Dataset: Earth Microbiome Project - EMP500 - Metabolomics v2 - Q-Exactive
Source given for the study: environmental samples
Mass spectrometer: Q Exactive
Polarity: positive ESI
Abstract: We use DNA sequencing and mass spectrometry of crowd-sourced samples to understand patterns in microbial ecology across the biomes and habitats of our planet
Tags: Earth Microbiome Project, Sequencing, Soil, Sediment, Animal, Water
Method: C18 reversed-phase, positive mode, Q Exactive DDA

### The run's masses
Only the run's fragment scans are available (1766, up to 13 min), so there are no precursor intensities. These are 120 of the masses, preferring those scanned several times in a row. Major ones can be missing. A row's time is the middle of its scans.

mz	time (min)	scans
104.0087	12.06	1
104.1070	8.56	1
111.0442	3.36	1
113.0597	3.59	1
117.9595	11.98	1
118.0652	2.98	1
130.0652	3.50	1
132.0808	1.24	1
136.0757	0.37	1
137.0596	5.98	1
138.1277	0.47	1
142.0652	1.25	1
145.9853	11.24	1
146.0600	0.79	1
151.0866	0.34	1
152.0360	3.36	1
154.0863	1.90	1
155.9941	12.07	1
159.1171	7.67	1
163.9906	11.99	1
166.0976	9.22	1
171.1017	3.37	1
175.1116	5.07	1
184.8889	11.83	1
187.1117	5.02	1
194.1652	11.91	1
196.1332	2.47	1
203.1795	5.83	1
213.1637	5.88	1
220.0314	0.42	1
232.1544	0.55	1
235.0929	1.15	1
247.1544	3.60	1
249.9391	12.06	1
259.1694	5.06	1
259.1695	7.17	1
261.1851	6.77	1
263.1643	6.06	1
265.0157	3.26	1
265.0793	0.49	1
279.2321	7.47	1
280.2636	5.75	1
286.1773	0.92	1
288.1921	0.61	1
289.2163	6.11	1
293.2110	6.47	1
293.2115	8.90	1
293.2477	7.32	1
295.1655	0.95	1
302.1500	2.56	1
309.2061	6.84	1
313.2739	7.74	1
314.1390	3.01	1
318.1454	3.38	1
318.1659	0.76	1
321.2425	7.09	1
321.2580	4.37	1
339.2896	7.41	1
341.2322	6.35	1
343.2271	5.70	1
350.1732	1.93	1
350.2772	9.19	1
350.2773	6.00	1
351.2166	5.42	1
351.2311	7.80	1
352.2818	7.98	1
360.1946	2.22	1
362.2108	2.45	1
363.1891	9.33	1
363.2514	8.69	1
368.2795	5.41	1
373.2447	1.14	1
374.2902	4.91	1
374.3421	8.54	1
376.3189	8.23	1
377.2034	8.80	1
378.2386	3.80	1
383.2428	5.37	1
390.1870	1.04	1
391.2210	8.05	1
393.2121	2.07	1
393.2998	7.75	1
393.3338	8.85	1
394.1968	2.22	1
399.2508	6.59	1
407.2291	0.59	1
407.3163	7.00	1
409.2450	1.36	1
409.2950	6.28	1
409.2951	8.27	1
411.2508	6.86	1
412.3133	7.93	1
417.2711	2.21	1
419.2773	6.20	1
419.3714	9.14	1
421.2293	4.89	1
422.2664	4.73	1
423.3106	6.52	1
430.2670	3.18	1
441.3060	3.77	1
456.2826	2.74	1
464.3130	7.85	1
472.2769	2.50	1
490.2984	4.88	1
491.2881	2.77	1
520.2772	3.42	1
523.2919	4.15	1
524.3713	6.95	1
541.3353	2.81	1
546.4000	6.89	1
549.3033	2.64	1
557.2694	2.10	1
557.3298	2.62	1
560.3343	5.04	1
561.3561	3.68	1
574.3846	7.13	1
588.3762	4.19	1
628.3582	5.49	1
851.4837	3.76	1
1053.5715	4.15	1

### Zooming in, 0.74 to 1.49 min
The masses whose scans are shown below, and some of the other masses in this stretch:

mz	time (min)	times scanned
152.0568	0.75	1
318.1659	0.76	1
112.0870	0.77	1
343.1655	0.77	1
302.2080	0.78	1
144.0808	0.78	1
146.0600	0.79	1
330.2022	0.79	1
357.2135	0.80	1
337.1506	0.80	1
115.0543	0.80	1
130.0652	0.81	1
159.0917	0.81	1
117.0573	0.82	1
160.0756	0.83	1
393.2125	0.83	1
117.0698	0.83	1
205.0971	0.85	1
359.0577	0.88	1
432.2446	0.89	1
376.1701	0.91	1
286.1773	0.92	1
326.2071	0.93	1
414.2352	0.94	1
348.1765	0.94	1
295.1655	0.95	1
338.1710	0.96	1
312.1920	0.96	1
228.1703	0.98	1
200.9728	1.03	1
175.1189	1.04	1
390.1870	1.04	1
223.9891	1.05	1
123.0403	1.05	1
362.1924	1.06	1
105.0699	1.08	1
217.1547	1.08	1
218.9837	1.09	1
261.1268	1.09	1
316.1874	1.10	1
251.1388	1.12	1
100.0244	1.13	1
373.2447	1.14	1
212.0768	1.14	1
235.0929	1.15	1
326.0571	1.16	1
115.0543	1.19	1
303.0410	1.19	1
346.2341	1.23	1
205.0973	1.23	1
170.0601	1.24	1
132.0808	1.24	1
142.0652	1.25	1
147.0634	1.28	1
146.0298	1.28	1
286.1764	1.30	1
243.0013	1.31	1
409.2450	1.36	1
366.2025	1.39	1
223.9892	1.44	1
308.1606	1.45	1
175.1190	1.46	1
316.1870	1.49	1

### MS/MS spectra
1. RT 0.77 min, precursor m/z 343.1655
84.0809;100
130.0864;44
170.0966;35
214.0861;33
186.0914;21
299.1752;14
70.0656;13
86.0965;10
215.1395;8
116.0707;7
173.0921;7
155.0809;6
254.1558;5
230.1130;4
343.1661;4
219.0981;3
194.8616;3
Likely formula C19H22N2O4 ([M+H]+, ion C19H23N2O4+).
Peak formulas, by exact mass: 343.1661 precursor; 299.1752 C18H23N2O2+; 214.0861 C13H12NO2+; 186.0914 C12H12NO+; 173.0921 C7H13N2O3+; 170.0966 C12H12N+; 155.0809 C7H11N2O2+; 130.0864 C6H12NO2+; 116.0707 C5H10NO2+; 86.0965 C5H12N+; 84.0809 C5H10N+; 70.0656 C4H8N+

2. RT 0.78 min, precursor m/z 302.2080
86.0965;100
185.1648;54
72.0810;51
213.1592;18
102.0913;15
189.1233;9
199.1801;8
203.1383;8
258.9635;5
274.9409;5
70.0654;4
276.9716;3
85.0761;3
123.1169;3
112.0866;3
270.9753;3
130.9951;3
Tentatively Ile-Val-Ala, CCC(C)C(N)C(=O)NC(C(=O)NC(C)C(=O)O)C(C)C or a related isomer (C14H27N3O4, [M+H]+).
Possible structures for C14H27N3O4 [M+H]+ (probability): Ile-Val-Ala, CCC(C)C(N)C(=O)NC(C(=O)NC(C)C(=O)O)C(C)C (0.24); Val-Ile-Ala, CCC(C)C(NC(=O)C(N)C(C)C)C(=O)NC(C)C(=O)O (0.04); Leu-Val-Ala, CC(C)CC(N)C(=O)NC(C(=O)NC(C)C(=O)O)C(C)C (0.03); something else (0.69)
Peak formulas, by exact mass: 213.1592 C11H21N2O2+; 203.1383 C9H19N2O3+; 199.1801 C11H23N2O+; 189.1233 C8H17N2O3+; 185.1648 C10H21N2O+; 102.0913 C5H12NO+; 86.0965 C5H12N+; 72.0810 C4H10N+

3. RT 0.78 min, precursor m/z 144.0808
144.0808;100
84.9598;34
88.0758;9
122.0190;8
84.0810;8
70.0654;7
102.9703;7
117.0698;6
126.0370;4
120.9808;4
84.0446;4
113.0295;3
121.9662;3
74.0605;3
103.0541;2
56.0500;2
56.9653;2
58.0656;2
Best ion formula, uncertain: C10H10N+. Possibly formed in the source.

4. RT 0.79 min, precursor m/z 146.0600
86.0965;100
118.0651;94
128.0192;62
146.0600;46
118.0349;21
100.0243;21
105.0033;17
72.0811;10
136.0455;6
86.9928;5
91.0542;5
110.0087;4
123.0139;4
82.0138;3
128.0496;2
Best ion formula, uncertain: C9H8NO+. Possibly formed in the source. Some main peaks are unassigned, so the spectrum may be mixed.

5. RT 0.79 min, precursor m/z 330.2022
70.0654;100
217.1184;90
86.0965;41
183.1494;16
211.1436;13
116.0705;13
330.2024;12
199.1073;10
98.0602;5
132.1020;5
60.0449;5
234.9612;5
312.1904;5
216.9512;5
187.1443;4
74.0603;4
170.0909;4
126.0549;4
Tentatively Ile-Pro-Thr, CCC(C)C(N)C(=O)N1CCCC1C(=O)NC(C(=O)O)C(C)O or a related isomer (C15H27N3O5, [M+H]+). Likely class: Carboxylic acids and derivatives.
Peak formulas, by exact mass: 330.2024 precursor; 217.1184 C9H17N2O4+; 211.1436 C11H19N2O2+; 199.1073 C9H15N2O3+; 187.1443 C9H19N2O2+; 183.1494 C10H19N2O+; 132.1020 C6H14NO2+; 116.0705 C5H10NO2+; 98.0602 C5H8NO+; 86.0965 C5H12N+; 74.0603 C3H8NO+; 70.0654 C4H8N+; 60.0449 C2H6NO+

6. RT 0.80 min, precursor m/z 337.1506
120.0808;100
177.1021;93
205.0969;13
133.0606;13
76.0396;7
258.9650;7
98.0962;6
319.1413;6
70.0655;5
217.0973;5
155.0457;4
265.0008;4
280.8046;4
Tentatively NCC(=O)NC(Cc1ccccc1)C(=O)NCC(=O)NCC(=O)O or a related isomer (C15H20N4O5, [M+H]+). Likely class: Polypeptides.
Peak formulas, by exact mass: 217.0973 C12H13N2O2+; 205.0969 C11H13N2O2+; 177.1021 C10H13N2O+; 155.0457 C6H7N2O3+; 133.0606 C4H9N2O3+; 120.0808 C8H10N+; 98.0962 C6H12N+; 76.0396 C2H6NO2+; 70.0655 C4H8N+

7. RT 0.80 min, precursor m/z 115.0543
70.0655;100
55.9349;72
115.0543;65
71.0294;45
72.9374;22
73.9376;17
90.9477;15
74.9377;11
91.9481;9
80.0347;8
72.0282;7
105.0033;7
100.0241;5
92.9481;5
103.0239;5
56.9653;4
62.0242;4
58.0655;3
Reads as inorganic or metal-containing ion. A better scan would help confirm this.

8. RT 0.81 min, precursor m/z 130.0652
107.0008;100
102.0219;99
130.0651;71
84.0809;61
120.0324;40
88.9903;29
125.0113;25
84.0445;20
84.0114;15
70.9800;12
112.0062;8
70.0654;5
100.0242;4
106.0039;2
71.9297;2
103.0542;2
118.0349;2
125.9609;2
Composition C9H8N+; not identified further. A better scan would help confirm this. Some main peaks are unassigned, so the spectrum may be mixed.

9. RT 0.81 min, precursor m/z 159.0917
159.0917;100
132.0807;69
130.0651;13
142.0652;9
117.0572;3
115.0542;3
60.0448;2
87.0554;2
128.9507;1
Likely formula C10H10N2 ([M+H]+, ion C10H11N2+).
Possible structures for C10H10N2 [M+H]+ (probability): 1,2,3,4-tetrahydropyrrolo[2,3-b]indole, c1ccc2c3c([nH]c2c1)NCC3 (0.15); something else (0.85)
Peak formulas, by exact mass: 159.0917 precursor; 142.0652 C10H8N+; 132.0807 C9H10N+; 130.0651 C9H8N+; 115.0542 C9H7+

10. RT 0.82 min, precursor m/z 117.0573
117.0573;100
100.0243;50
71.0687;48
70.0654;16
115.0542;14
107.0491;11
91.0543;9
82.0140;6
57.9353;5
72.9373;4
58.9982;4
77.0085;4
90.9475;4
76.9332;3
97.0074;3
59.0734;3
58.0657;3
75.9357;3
Formula: undetermined. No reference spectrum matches.

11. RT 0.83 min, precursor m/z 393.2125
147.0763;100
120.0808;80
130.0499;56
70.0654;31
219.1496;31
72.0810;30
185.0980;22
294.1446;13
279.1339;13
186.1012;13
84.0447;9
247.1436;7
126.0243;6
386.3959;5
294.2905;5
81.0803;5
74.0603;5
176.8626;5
Tentatively Val-Phe-Gln, CC(C)C(N)C(=O)NC(Cc1ccccc1)C(=O)NC(CCC(N)=O)C(=O)O or a related isomer (C19H28N4O5, [M+H]+). Likely class: Polypeptides.
Possible structures for C19H28N4O5 [M+H]+ (probability): Val-Phe-Gln, CC(C)C(N)C(=O)NC(Cc1ccccc1)C(=O)NC(CCC(N)=O)C(=O)O (0.38); Phe-Val-Gln, CC(C)C(NC(=O)C(N)Cc1ccccc1)C(=O)NC(CCC(N)=O)C(=O)O (0.10); something else (0.52)
Peak formulas, by exact mass: 294.1446 C14H20N3O4+; 279.1339 C14H19N2O4+; 247.1436 C14H19N2O2+; 219.1496 C13H19N2O+; 147.0763 C5H11N2O3+; 130.0499 C5H8NO3+; 120.0808 C8H10N+; 84.0447 C4H6NO+; 74.0603 C3H8NO+; 72.0810 C4H10N+; 70.0654 C4H8N+

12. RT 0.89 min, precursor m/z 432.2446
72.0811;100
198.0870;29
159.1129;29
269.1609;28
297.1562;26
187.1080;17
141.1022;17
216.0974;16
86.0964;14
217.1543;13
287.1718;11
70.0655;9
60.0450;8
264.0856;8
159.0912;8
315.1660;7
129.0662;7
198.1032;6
Likely formula C18H33N5O7 ([M+H]+, ion C18H34N5O7+).
Peak formulas, by exact mass: 315.1660 C13H23N4O5+; 297.1562 C13H21N4O4+; 287.1718 C12H23N4O4+; 269.1609 C12H21N4O3+; 217.1543 C10H21N2O3+; 216.0974 C8H14N3O4+; 198.1032 C12H12N3+; 198.0870 C8H12N3O3+; 187.1080 C8H15N2O3+; 159.1129 C7H15N2O2+; 159.0912 C10H11N2+; 141.1022 C7H13N2O+; 129.0662 C5H9N2O2+; 86.0964 C5H12N+; 72.0811 C4H10N+; 70.0655 C4H8N+; 60.0450 C2H6NO+

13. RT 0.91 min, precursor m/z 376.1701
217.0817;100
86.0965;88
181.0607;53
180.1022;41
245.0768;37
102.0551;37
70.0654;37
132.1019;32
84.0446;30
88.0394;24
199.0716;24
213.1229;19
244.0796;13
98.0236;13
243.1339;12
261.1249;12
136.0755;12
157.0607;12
Likely formula C15H25N3O8 ([M+H]+, ion C15H26N3O8+). Likely class: Polypeptides.
Possible structures for C15H25N3O8 [M+H]+ (probability): Asp-Glu-Leu, CC(C)CC(NC(=O)C(CCC(=O)O)NC(=O)C(N)CC(=O)O)C(=O)O (0.10); Asp-Glu-Ile, CCC(C)C(NC(=O)C(CCC(=O)O)NC(=O)C(N)CC(=O)O)C(=O)O (0.07); Glu-Asp-Ile, CCC(C)C(NC(=O)C(CC(=O)O)NC(=O)C(N)CCC(=O)O)C(=O)O (0.04); something else (0.79)
Peak formulas, by exact mass: 245.0768 C9H13N2O6+; 243.1339 C11H19N2O4+; 217.0817 C8H13N2O5+; 213.1229 C10H17N2O3+; 199.0716 C8H11N2O4+; 181.0607 C8H9N2O3+; 180.1022 C10H14NO2+; 157.0607 C6H9N2O3+; 136.0755 C8H10NO+; 132.1019 C6H14NO2+; 102.0551 C4H8NO2+; 98.0236 C4H4NO2+; 88.0394 C3H6NO2+; 86.0965 C5H12N+; 84.0446 C4H6NO+; 70.0654 C4H8N+

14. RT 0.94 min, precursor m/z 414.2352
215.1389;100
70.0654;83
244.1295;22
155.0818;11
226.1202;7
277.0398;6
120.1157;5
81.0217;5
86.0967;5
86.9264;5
Likely formula C18H31N5O6 ([M+H]+, ion C18H32N5O6+). Likely class: Polypeptides.
Peak formulas, by exact mass: 244.1295 C10H18N3O4+; 215.1389 C10H19N2O3+; 155.0818 C7H11N2O2+; 86.0967 C5H12N+; 70.0654 C4H8N+

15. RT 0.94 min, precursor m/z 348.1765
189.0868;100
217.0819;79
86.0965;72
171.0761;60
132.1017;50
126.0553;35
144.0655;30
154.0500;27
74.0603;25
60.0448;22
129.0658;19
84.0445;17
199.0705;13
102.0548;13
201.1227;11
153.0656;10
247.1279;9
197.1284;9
Likely formula C14H25N3O7 ([M+H]+, ion C14H26N3O7+).
Peak formulas, by exact mass: 247.1279 C10H19N2O5+; 217.0819 C8H13N2O5+; 201.1227 C9H17N2O3+; 199.0705 C8H11N2O4+; 197.1284 C10H17N2O2+; 189.0868 C7H13N2O4+; 171.0761 C7H11N2O3+; 154.0500 C7H8NO3+; 153.0656 C7H9N2O2+; 144.0655 C6H10NO3+; 132.1017 C6H14NO2+; 129.0658 C5H9N2O2+; 126.0553 C6H8NO2+; 102.0548 C4H8NO2+; 86.0965 C5H12N+; 84.0445 C4H6NO+; 74.0603 C3H8NO+; 60.0448 C2H6NO+

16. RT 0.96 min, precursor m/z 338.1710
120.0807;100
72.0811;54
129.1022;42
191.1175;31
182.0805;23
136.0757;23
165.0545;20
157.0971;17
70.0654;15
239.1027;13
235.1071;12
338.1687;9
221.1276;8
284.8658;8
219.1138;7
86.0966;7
Likely formula C16H23N3O5 ([M+H]+, ion C16H24N3O5+).
Possible structures for C16H23N3O5 [M+H]+ (probability): Gly-Val-Tyr, CC(C)C(NC(=O)CN)C(=O)NC(Cc1ccc(O)cc1)C(=O)O (0.08); Val-Gly-Tyr, CC(C)C(N)C(=O)NCC(=O)NC(Cc1ccc(O)cc1)C(=O)O (0.06); something else (0.86)
Peak formulas, by exact mass: 338.1687 precursor; 239.1027 C11H15N2O4+; 235.1071 C12H15N2O3+; 221.1276 C12H17N2O2+; 191.1175 C11H15N2O+; 182.0805 C9H12NO3+; 165.0545 C9H9O3+; 157.0971 C7H13N2O2+; 136.0757 C8H10NO+; 129.1022 C6H13N2O+; 120.0807 C8H10N+; 86.0966 C5H12N+; 72.0811 C4H10N+; 70.0654 C4H8N+

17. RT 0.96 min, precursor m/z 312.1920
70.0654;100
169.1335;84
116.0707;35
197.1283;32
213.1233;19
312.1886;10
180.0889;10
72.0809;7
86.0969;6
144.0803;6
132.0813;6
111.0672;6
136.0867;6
C15H25N3O4, seen as [M+H]+. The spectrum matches Val-pro-pro, CC(C)C(N)C(=O)N1CCCC1C(=O)N1CCCC1C(=O)O (MSI level 2). Class: Organic Polymers > Polypeptides.
Peak formulas, by exact mass: 312.1886 precursor; 213.1233 C10H17N2O3+ from *N1CCCC1C(=O)N1CCCC1C(=O)O; 197.1283 C10H17N2O2+ from *C(=O)C1CCCN1C(=O)C(N)C(C)C; 169.1335 C9H17N2O+ from *C1CCCN1C(=O)C(N)C(C)C; 116.0707 C5H10NO2+ from *N1CCCC1C(=O)O; 72.0809 C4H10N+ valine immonium; 70.0654 C4H8N+ pyrrolinium (proline/pyrrolidine immonium)

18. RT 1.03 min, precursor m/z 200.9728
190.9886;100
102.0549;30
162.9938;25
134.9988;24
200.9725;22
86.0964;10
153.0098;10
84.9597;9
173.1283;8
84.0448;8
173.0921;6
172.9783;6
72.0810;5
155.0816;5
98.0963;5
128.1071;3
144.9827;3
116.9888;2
Reads as calcium adduct ion (CaC8H3NO3+). A better scan would help confirm this.

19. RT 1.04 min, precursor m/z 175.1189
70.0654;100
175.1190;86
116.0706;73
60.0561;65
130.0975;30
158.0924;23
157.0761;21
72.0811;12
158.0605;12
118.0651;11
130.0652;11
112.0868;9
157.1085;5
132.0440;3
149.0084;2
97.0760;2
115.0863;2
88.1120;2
Level 2: Arginine | C6H14N4O2 | [M+H]+ | N=C(N)NCCCC(N)C(=O)O. Compound class: Organic acids and derivatives / Carboxylic acids and derivatives.
Peak formulas, by exact mass: 175.1190 precursor; 158.0924 C6H12N3O2+; 157.1085 C6H13N4O+; 130.0975 C5H12N3O+; 116.0706 C5H10NO2+ from *CCCC(N)C(=O)O; 115.0863 C5H11N2O+; 112.0868 C5H10N3+; 97.0760 C5H9N2+; 72.0811 C4H10N+; 70.0654 C4H8N+

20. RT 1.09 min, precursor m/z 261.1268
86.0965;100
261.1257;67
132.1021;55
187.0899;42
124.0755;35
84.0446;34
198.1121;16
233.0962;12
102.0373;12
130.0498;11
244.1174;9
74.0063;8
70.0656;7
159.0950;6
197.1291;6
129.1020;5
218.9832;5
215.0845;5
Composition C11H21N2O3S+; not identified further. Likely class: Carboxylic acids and derivatives.
Peak formulas, by exact mass: 261.1257 precursor; 233.0962 C9H17N2O3S+; 215.0845 C9H15N2O2S+; 198.1121 C10H16NO3+; 197.1291 C10H17N2O2+; 187.0899 C8H15N2OS+; 159.0950 C7H15N2S+; 132.1021 C6H14NO2+; 130.0498 C5H8NO3+; 129.1020 C6H13N2O+; 124.0755 C7H10NO+; 102.0373 C4H8NS+; 86.0965 C5H12N+; 84.0446 C4H6NO+; 74.0063 C2H4NS+; 70.0656 C4H8N+

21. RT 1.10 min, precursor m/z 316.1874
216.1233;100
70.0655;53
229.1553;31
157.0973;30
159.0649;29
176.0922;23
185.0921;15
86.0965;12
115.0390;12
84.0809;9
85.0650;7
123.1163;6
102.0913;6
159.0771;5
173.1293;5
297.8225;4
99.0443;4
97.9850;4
Likely formula C14H25N3O5 ([M+H]+, ion C14H26N3O5+).
Possible structures for C14H25N3O5 [M+H]+ (probability): Ser-Pro-Ile, CCC(C)C(NC(=O)C1CCCN1C(=O)C(N)CO)C(=O)O (0.18); Ser-Pro-Leu, CC(C)CC(NC(=O)C1CCCN1C(=O)C(N)CO)C(=O)O (0.06); something else (0.76)
Peak formulas, by exact mass: 229.1553 C11H21N2O3+; 216.1233 C10H18NO4+; 185.0921 C8H13N2O3+; 176.0922 C7H14NO4+; 173.1293 C8H17N2O2+; 159.0771 C6H11N2O3+; 159.0649 C7H11O4+; 157.0973 C7H13N2O2+; 123.1163 C9H15+; 115.0390 C5H7O3+; 102.0913 C5H12NO+; 99.0443 C5H7O2+; 86.0965 C5H12N+; 85.0650 C5H9O+; 84.0809 C5H10N+; 70.0655 C4H8N+

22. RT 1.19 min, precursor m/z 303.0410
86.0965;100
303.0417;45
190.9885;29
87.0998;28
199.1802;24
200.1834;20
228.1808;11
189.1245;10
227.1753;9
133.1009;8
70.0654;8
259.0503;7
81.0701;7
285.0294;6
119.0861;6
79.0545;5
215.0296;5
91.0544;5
Low-mass fragments fit 91.0544 C7H7+, 86.0965 C5H12N+, 81.0701 C6H9+, 79.0545 C6H7+, 70.0654 C4H8N+. Possible markers: 86.0965 (leucine or isoleucine immonium). Candidate ion formulas, none certain: C11H13Cl2N4O2+, score 0.12. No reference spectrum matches.

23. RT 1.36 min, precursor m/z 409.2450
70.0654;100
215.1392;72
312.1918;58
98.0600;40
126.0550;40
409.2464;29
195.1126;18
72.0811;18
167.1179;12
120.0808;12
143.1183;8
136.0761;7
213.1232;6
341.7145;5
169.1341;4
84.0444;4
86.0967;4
Likely formula C20H32N4O5 ([M+H]+, ion C20H33N4O5+). Likely class: Polypeptides.
Possible structures for C20H32N4O5 [M+H]+ (probability): CC(C)C(NC(=O)C1CCCN1C(=O)C1CCCN1C(=O)C1CCCN1)C(=O)O (in silico) (0.22); something else (0.78)
Peak formulas, by exact mass: 409.2464 precursor; 312.1918 C15H26N3O4+; 215.1392 C10H19N2O3+; 213.1232 C10H17N2O3+; 195.1126 C10H15N2O2+; 169.1341 C9H17N2O+; 167.1179 C9H15N2O+; 143.1183 C7H15N2O+; 136.0761 C8H10NO+; 126.0550 C6H8NO2+; 120.0808 C8H10N+; 98.0600 C5H8NO+; 86.0967 C5H12N+; 84.0444 C4H6NO+; 72.0811 C4H10N+; 70.0654 C4H8N+

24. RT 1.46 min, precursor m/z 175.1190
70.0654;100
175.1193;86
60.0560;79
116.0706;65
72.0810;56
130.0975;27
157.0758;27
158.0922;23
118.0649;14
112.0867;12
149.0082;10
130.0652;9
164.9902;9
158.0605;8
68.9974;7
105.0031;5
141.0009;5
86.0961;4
Level 3: C6H14N4O2 | [M+H]+ | Arginine or isomer | NC(CCCNC(=N)N)C(=O)O. Belongs to Carboxylic acids and derivatives.
Peak formulas, by exact mass: 175.1193 precursor; 158.0922 C6H12N3O2+; 130.0975 C5H12N3O+; 116.0706 C5H10NO2+; 112.0867 C5H10N3+; 72.0810 C4H10N+; 70.0654 C4H8N+

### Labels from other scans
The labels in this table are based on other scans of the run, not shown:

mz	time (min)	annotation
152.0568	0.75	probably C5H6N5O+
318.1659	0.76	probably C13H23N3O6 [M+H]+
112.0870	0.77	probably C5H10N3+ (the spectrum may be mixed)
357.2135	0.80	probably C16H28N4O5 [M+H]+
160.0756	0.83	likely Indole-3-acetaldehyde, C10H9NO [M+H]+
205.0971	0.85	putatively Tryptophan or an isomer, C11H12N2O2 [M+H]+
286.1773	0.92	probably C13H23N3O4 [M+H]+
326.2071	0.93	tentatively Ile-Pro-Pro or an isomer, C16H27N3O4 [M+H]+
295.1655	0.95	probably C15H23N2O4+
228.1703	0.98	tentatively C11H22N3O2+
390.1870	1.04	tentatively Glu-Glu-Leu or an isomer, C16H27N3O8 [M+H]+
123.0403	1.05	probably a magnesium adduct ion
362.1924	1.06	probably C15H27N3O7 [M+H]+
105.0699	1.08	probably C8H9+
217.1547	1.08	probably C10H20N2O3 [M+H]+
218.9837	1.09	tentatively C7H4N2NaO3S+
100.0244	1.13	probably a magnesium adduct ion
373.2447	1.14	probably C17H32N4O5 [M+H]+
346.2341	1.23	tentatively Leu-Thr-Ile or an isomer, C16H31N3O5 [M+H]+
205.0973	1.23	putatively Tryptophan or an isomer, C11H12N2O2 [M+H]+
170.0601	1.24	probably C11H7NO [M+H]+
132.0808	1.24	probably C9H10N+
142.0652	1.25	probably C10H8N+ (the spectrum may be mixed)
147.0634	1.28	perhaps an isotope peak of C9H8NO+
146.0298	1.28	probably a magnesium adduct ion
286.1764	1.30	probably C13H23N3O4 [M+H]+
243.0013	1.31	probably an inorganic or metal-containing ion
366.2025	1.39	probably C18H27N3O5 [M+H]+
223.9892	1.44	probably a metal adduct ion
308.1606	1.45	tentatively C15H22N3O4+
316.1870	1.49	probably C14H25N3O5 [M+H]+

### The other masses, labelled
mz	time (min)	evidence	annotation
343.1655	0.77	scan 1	probably C19H22N2O4 [M+H]+
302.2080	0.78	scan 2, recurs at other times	tentatively Ile-Val-Ala or an isomer, C14H27N3O4 [M+H]+ (perhaps background, or a peak's tail)
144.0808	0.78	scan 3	tentatively C10H10N+
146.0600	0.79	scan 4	tentatively C9H8NO+ (the spectrum may be mixed)
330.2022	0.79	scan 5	tentatively Ile-Pro-Thr or an isomer, C15H27N3O5 [M+H]+
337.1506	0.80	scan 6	tentatively NCC(=O)NC(Cc1ccccc1)C(=O)NCC(=O)NCC(=O)O or an isomer, C15H20N4O5 [M+H]+
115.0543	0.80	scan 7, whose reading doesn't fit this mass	unassigned
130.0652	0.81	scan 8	probably C9H8N+ (the spectrum may be mixed)
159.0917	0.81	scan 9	probably C10H10N2 [M+H]+
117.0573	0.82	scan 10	unassigned
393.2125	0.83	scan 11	tentatively Val-Phe-Gln or an isomer, C19H28N4O5 [M+H]+
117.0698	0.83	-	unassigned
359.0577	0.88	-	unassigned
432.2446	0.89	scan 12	probably C18H33N5O7 [M+H]+
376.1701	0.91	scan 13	probably C15H25N3O8 [M+H]+
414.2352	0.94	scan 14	probably C18H31N5O6 [M+H]+
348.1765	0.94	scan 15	probably C14H25N3O7 [M+H]+
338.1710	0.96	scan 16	probably C16H23N3O5 [M+H]+
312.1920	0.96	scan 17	putatively Val-pro-pro, C15H25N3O4 [M+H]+
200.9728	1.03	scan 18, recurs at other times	probably a calcium adduct ion (perhaps background, or a peak's tail)
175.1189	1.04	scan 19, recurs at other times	putatively Arginine, C6H14N4O2 [M+H]+ (perhaps background, or a peak's tail)
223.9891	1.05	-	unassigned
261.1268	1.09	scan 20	C11H21N2O3S+
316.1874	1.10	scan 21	probably C14H25N3O5 [M+H]+
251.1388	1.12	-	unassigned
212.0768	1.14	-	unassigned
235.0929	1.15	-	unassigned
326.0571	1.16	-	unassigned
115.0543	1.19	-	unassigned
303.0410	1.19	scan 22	unassigned
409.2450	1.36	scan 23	probably C20H32N4O5 [M+H]+
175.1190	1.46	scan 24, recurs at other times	tentatively Arginine or an isomer, C6H14N4O2 [M+H]+ (perhaps background, or a peak's tail)